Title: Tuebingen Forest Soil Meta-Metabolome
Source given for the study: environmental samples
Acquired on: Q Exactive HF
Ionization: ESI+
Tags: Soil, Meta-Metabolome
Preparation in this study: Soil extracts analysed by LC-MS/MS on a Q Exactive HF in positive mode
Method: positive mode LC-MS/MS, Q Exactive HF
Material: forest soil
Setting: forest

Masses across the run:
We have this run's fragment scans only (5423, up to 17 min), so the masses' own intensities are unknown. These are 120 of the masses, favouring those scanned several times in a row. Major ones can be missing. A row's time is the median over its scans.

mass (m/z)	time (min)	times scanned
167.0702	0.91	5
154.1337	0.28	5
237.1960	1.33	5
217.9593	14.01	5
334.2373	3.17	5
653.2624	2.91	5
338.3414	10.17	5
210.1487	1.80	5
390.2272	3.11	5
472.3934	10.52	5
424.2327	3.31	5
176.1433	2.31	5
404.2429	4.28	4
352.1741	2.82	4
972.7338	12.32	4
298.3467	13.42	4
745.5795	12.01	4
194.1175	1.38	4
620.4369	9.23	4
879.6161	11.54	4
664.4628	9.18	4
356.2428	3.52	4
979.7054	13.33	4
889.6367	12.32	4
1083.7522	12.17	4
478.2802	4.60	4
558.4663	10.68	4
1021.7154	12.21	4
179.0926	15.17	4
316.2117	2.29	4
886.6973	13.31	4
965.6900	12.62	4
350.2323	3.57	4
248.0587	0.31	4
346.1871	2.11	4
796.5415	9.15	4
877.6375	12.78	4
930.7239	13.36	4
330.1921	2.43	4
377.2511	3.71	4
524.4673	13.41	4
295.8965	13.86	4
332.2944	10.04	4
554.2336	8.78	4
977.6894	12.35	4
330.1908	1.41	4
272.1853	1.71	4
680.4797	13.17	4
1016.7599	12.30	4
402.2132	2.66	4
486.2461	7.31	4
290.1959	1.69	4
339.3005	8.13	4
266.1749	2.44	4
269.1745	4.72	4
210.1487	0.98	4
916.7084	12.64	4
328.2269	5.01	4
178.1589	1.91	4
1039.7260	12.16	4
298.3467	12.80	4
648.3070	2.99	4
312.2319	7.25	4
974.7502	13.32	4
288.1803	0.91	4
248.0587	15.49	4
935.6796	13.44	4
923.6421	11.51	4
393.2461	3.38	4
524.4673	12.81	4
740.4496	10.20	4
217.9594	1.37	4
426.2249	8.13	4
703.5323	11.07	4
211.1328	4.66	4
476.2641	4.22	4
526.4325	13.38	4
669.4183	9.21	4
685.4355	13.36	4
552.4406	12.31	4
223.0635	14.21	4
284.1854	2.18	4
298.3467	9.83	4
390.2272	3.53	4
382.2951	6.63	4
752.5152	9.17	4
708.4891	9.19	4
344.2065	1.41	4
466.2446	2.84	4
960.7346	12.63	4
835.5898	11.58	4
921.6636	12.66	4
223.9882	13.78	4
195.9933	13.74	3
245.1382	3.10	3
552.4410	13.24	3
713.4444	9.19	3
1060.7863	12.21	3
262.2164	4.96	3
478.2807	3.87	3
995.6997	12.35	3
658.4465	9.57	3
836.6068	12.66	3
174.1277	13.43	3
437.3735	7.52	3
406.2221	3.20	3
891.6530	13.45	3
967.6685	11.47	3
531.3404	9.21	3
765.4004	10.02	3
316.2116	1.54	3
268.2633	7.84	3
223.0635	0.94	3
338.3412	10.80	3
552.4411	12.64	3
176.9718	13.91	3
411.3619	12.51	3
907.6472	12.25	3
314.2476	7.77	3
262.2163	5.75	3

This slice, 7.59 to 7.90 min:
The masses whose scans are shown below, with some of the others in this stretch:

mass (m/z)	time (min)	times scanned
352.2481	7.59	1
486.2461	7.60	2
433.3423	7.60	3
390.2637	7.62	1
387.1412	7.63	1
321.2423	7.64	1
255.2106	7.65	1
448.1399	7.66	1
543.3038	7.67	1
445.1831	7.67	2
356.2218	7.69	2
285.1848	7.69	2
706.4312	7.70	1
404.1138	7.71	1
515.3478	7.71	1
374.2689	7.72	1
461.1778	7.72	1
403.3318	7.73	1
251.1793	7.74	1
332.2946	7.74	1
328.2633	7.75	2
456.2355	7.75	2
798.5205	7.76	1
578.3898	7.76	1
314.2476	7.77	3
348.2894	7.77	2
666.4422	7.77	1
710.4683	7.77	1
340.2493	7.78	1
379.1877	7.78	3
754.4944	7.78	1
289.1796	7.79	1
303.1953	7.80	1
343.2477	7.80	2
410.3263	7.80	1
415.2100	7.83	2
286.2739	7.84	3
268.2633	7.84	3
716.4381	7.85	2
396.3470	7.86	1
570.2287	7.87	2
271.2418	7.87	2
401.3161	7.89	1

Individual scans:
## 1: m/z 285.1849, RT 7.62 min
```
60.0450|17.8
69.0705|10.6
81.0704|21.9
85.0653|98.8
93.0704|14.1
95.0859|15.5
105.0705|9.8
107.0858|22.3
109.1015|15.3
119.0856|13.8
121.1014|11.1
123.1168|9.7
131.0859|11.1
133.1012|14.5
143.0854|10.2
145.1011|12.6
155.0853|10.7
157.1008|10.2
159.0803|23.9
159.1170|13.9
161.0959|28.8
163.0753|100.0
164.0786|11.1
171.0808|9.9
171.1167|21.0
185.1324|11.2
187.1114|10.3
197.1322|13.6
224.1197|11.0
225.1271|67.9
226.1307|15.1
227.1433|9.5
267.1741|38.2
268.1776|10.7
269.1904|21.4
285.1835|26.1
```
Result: Peaks explained: 267.1741 C19H23O+, 225.1271 C16H17O+, 163.0753 C10H11O2+, 161.0959 C11H13O+, 159.0803 C11H11O+, 85.0653 C5H9O+. The ion is C19H25O2+.

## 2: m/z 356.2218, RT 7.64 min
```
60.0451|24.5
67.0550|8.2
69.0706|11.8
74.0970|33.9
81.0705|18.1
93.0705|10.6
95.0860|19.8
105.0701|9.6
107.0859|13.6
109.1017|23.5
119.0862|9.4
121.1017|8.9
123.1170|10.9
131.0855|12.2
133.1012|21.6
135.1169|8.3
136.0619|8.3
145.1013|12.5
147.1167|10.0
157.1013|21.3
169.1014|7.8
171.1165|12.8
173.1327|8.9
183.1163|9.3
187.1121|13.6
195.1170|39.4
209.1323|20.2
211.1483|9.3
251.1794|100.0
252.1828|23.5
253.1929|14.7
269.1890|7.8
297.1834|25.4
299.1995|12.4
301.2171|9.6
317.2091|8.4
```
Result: Assigned product ions: 251.1794 C19H23+, 195.1170 C15H15+. The ion is C22H30NO3+.

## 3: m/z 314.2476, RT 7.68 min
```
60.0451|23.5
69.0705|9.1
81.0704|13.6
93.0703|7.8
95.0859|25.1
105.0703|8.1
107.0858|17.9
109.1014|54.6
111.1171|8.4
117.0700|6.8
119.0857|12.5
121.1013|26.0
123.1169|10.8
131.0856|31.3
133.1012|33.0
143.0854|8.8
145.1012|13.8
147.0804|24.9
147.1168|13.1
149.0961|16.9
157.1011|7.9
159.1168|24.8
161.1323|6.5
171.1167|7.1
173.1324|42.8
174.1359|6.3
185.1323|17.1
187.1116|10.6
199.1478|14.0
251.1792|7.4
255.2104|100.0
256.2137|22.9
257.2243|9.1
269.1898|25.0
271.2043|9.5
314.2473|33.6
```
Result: Fragments: 255.2104 C19H27+, 109.1014 C8H13+. The ion is C21H32NO+.

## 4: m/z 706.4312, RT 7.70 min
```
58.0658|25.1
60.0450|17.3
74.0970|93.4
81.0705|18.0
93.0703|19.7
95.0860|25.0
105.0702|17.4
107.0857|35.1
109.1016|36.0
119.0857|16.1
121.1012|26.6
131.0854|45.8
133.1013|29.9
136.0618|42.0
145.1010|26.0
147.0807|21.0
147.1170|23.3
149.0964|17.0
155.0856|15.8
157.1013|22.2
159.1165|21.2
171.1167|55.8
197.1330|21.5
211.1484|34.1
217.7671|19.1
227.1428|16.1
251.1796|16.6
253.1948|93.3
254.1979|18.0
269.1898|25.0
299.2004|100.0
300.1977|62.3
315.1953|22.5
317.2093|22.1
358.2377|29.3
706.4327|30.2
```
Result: Low-mass fragments fit 109.1016 C8H13+, 107.0857 C8H11+, 95.0860 C7H11+, 93.0703 C7H9+, 81.0705 C6H9+.

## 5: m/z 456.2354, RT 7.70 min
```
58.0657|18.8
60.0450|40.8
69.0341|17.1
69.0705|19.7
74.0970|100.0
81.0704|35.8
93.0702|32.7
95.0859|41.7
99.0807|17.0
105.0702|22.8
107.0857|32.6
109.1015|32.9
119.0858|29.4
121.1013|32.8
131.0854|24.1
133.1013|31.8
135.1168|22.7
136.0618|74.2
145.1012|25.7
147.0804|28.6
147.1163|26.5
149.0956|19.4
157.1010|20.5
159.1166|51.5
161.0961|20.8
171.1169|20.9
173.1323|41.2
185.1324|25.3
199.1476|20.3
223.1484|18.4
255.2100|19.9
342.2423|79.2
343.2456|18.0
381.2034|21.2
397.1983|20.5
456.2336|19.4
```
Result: Losses from the precursor: C2H5NO2 to 381.2034. Best ion formula, uncertain: C24H35NNaO6+. Another ion of the same compound would help confirm this.

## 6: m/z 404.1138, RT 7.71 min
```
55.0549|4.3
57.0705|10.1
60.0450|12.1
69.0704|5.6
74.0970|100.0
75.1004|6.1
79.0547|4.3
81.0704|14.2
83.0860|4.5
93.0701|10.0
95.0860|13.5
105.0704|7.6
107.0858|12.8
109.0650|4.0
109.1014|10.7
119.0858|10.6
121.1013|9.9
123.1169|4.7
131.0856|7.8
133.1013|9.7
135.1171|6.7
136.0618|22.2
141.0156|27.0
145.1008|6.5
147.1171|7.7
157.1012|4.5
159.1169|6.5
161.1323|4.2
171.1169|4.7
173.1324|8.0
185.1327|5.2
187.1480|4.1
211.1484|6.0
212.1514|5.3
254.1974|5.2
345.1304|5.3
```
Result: Low-mass fragments fit 119.0858 C9H11+, 109.1014 C8H13+, 107.0858 C8H11+, 95.0860 C7H11+, 81.0704 C6H9+.

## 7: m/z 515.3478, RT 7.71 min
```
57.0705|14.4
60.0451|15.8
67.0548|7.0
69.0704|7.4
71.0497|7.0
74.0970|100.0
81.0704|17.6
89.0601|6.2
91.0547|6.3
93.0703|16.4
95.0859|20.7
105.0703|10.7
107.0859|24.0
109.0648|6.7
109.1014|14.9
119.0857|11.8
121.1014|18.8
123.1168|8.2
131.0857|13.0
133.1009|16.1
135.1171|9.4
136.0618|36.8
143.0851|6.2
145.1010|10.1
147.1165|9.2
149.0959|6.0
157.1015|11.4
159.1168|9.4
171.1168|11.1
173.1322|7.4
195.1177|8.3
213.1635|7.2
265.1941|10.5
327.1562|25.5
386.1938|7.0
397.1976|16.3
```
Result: Low-mass fragments fit 107.0859 C8H11+, 95.0859 C7H11+, 93.0703 C7H9+, 81.0704 C6H9+, 74.0970 C4H12N+.

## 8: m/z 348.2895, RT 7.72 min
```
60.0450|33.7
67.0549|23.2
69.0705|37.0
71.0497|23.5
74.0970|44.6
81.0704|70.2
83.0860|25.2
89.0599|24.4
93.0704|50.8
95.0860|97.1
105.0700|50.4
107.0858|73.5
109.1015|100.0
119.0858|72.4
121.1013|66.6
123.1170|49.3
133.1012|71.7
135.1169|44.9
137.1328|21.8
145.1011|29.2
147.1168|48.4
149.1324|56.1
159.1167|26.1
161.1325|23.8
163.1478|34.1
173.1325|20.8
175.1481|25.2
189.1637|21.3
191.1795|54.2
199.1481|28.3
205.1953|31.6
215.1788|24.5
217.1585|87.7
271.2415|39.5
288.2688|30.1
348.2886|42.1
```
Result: Fragments: 109.1015 C8H13+, 95.0860 C7H11+. The ion is C22H38NO2+.

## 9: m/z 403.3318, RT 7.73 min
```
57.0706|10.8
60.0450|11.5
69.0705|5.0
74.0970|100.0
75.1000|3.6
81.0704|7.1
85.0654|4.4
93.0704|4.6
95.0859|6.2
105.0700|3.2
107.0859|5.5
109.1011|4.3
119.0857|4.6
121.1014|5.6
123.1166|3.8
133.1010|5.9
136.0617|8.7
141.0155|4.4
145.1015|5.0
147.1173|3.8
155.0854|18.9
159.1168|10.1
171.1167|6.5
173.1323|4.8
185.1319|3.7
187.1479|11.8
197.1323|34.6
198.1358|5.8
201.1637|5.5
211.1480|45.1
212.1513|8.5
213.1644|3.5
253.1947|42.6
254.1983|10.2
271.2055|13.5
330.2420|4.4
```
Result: Candidate ion formulas, none certain: C25H43N2O2+, score 0.63. If right, neutral C25H42N2O2, [M+H]+. Assuming C25H43N2O2+: peaks explained: 271.2055 C19H27O+, 211.1480 C16H19+, 197.1323 C15H17+, 187.1479 C14H19+, 155.0854 C12H11+, 74.0970 C4H12N+.

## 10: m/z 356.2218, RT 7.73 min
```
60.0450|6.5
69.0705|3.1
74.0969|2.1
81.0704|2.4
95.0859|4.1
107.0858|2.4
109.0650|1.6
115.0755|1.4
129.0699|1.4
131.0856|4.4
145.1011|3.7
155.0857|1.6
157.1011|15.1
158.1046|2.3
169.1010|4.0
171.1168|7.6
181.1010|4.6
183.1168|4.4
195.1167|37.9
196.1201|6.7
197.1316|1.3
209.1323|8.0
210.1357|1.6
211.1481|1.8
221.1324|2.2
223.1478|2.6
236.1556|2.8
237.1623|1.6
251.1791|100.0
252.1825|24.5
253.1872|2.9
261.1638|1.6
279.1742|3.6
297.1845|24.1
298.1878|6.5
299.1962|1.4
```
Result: Assigned ions: 297.1845 C20H25O2+, 251.1791 C19H23+, 209.1323 C16H17+, 195.1167 C15H15+. The ion is C22H30NO3+.

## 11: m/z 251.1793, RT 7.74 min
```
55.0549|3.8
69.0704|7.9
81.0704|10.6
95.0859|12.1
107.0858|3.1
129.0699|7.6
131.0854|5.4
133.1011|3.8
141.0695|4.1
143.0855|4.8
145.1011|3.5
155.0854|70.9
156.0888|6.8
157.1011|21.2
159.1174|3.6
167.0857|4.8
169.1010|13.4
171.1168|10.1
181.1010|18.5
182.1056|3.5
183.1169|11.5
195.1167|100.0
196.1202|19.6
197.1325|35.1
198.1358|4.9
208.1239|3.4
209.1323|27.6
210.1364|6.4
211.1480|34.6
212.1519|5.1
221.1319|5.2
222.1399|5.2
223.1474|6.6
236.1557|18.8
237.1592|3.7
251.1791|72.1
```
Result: The ion is C19H23+.

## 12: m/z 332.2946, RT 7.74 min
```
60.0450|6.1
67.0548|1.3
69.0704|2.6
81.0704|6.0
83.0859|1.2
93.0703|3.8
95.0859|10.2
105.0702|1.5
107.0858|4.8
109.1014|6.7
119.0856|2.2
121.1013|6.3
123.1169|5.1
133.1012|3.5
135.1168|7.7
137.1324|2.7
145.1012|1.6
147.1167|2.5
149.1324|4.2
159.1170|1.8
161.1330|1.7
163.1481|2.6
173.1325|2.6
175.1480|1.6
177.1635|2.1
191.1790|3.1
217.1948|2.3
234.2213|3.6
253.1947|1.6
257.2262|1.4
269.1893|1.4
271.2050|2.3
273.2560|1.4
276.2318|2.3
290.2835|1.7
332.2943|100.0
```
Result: Assigned ions: 109.1014 C8H13+, 95.0859 C7H11+, 81.0704 C6H9+, 60.0450 C2H6NO+. The ion is C22H38NO+.

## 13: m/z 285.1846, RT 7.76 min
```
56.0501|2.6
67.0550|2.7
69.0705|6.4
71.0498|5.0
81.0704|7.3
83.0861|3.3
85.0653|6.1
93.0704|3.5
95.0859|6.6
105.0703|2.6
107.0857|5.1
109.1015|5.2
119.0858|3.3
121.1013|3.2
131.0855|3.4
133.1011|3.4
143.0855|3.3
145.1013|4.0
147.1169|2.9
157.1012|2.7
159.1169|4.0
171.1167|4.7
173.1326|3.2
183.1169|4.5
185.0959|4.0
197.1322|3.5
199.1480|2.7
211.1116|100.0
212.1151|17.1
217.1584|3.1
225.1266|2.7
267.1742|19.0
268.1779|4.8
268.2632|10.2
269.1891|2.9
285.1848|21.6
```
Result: The ion is C19H25O2+.

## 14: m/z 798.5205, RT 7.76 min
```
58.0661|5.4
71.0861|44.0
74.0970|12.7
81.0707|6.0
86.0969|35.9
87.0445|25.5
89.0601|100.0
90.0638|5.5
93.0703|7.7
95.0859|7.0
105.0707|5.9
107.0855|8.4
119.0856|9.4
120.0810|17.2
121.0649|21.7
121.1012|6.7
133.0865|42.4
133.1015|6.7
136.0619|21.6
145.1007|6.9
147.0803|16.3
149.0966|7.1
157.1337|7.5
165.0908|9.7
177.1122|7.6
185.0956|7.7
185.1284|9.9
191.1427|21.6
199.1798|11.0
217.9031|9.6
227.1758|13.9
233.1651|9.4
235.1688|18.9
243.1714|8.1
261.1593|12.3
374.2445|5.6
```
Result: Low-mass fragments fit 121.0649 C8H9O+, 89.0601 C4H9O2+, 87.0445 C4H7O2+, 86.0969 C5H12N+, 71.0861 C5H11+. Often a marker: 89.0601 (polyethylene glycol unit), 86.0969 (leucine or isoleucine immonium); isomers are possible.

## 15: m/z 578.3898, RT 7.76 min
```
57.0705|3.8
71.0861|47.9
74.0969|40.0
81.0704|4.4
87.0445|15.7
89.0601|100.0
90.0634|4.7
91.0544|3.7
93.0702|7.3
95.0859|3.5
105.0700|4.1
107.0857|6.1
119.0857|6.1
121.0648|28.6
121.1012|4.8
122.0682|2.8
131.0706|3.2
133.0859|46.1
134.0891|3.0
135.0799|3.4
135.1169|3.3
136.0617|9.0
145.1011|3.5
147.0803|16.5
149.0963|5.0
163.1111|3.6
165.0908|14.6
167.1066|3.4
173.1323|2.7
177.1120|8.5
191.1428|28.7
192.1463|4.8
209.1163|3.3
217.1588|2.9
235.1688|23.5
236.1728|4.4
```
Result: The ion is C29H56NO10+.

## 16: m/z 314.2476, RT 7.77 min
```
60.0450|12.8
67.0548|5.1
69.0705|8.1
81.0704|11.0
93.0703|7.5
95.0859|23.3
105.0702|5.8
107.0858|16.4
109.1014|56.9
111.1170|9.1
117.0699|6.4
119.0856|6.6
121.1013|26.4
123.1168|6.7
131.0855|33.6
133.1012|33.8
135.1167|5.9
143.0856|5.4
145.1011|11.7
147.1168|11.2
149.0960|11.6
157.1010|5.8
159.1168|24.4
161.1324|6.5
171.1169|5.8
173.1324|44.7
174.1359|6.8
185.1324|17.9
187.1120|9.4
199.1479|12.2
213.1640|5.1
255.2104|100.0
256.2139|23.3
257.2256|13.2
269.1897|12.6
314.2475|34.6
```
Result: Fragments: 255.2104 C19H27+, 109.1014 C8H13+, 95.0859 C7H11+. The ion is C21H32NO+.

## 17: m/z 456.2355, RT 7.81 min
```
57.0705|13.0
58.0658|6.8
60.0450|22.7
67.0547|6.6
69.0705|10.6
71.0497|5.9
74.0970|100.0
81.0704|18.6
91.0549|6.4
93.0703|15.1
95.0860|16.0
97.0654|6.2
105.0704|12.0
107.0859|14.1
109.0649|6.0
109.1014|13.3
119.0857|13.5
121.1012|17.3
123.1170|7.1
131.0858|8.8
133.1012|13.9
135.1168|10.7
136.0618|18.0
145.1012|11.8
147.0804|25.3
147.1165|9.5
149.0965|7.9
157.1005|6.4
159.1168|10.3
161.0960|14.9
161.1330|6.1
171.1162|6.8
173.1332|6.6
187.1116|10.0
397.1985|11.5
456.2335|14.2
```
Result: The ion is C24H35NNaO6+. Another ion of the same compound would help confirm this.

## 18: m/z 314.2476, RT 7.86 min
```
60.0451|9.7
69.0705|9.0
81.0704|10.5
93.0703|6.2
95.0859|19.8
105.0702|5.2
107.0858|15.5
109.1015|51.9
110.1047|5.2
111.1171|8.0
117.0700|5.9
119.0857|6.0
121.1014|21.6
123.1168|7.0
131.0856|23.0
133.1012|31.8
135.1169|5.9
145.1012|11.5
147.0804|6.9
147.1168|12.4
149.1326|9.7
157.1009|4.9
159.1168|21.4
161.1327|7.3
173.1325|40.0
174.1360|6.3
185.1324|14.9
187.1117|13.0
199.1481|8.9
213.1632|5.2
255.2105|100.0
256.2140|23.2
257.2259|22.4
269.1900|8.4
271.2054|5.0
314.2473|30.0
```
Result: Assigned ions: 257.2259 C19H29+, 255.2105 C19H27+, 185.1324 C14H17+, 109.1015 C8H13+, 107.0858 C8H11+, 95.0859 C7H11+. The ion is C21H32NO+.

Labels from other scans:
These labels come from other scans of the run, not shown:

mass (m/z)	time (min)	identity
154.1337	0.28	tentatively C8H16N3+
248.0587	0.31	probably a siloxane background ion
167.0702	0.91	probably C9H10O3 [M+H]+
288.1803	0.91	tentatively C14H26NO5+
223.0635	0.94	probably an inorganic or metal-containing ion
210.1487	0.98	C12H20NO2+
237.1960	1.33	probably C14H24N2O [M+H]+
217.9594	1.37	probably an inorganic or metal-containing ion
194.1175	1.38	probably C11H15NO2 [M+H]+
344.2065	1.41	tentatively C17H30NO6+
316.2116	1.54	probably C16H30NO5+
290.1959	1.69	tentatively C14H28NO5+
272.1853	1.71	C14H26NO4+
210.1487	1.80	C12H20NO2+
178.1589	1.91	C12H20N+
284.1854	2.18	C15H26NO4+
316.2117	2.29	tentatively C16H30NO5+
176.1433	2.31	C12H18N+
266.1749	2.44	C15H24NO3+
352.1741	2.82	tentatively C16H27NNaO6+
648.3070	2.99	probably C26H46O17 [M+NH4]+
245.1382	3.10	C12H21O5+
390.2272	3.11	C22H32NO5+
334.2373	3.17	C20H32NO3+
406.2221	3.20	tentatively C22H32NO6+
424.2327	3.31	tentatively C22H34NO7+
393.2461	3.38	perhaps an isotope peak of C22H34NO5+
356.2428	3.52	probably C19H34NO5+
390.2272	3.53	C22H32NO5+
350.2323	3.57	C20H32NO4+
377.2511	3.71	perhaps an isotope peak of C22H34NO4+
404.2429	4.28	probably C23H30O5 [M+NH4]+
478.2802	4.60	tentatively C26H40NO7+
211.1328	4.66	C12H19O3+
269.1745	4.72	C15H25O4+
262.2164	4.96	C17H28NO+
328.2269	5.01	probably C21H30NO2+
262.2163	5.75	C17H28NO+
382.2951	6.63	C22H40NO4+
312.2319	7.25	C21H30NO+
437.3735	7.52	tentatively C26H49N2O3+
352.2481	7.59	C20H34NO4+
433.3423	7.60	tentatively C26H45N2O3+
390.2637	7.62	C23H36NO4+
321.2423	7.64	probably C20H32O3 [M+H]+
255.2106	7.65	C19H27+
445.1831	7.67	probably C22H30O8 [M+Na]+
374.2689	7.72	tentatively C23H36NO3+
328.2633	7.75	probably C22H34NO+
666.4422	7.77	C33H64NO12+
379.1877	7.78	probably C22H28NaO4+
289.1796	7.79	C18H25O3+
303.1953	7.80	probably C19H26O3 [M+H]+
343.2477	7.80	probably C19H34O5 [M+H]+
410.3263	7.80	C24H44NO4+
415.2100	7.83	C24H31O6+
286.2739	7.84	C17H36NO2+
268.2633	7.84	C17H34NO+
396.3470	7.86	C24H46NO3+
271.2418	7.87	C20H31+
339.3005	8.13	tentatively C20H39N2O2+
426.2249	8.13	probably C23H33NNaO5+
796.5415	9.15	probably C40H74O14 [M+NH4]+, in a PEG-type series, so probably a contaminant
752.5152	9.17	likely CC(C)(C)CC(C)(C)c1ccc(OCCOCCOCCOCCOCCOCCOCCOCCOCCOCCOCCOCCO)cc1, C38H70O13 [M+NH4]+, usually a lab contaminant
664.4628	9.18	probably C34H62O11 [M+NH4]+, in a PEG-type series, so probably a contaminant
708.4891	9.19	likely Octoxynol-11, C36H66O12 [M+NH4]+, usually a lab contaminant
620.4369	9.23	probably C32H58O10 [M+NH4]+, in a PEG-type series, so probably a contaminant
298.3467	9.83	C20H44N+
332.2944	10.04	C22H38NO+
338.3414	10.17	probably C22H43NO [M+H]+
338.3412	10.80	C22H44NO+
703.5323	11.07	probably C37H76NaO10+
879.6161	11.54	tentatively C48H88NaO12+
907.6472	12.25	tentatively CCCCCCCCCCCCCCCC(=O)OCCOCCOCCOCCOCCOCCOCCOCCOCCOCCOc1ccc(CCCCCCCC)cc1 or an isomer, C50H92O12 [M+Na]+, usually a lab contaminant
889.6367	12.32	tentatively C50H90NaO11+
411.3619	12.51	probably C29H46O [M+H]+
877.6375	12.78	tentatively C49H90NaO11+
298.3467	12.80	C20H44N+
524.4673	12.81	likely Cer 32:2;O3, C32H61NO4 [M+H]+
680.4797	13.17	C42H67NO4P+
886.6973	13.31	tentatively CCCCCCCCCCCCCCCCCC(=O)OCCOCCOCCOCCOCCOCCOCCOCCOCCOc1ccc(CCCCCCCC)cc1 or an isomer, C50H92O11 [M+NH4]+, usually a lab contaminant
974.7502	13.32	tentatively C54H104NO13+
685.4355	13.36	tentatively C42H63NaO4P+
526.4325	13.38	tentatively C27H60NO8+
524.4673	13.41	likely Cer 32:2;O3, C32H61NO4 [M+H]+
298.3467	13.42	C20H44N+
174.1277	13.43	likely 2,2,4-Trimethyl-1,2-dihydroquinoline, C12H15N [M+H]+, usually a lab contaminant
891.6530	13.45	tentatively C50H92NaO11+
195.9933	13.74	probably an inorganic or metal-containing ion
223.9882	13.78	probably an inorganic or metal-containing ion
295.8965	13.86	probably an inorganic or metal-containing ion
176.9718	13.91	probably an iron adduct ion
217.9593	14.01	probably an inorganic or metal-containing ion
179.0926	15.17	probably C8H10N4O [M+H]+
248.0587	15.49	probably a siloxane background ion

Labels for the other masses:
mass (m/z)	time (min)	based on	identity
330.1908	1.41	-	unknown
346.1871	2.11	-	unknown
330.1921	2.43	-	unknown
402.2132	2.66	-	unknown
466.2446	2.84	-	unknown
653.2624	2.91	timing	probably [M+Na]+ of the molecule that gives 648.3070 (C26H46O17)
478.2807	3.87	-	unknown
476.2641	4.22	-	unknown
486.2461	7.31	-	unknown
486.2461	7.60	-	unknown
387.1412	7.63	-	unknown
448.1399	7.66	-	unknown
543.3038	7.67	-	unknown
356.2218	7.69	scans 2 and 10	C22H30NO3+
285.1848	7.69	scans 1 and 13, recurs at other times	C19H25O2+ (perhaps background, or a peak's tail)
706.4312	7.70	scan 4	unknown
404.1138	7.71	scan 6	unknown
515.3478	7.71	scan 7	unknown
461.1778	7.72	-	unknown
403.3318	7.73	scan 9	unknown
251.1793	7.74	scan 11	C19H23+
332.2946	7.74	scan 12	C22H38NO+
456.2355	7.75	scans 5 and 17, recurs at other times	tentatively C24H35NNaO6+ (perhaps background, or a peak's tail)
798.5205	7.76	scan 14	unknown
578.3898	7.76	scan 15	C29H56NO10+
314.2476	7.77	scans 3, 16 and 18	C21H32NO+
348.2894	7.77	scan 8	C22H38NO2+
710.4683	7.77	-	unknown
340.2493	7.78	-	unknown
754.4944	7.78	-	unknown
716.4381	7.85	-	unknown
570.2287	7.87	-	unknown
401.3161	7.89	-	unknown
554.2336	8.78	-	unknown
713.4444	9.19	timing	probably [M+Na]+ of the molecule that gives 708.4891 (likely Octoxynol-11), usually a lab contaminant
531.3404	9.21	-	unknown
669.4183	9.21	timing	probably [M+Na]+ of the molecule that gives 664.4628 (C34H62O11), in a PEG-type series, so probably a contaminant
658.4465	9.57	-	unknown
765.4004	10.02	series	probably a PEG-type polymer or detergent, in a series with steps of C2H4O
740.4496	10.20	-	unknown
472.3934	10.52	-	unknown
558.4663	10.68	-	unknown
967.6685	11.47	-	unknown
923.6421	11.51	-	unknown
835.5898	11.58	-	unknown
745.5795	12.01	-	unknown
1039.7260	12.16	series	probably a PEG-type polymer or detergent, in a series with steps of C2H4O
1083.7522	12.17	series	probably a PEG-type polymer or detergent, in a series with steps of C2H4O
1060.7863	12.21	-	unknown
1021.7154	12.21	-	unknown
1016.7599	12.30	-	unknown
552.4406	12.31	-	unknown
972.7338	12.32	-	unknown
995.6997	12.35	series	probably a PEG-type polymer or detergent, in a series with steps of C2H4O
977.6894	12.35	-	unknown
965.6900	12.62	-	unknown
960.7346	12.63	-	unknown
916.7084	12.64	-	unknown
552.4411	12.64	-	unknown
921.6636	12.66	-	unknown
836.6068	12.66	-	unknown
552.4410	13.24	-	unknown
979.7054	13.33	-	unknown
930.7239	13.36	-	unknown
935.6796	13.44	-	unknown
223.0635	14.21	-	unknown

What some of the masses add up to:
- At 2.99 min, 2 masses probably come from one molecule, C26H46O17: 648.3070 [M+NH4]+ and 653.2624 [M+Na]+.
- At 9.18 min, 2 masses probably come from one molecule, C34H62O11, in a PEG-type series, so probably a contaminant: 664.4628 [M+NH4]+ and 669.4183 [M+Na]+.
- At 9.19 min, 2 masses probably come from one molecule, likely Octoxynol-11 (C36H66O12), usually a lab contaminant: 708.4891 [M+NH4]+ and 713.4444 [M+Na]+.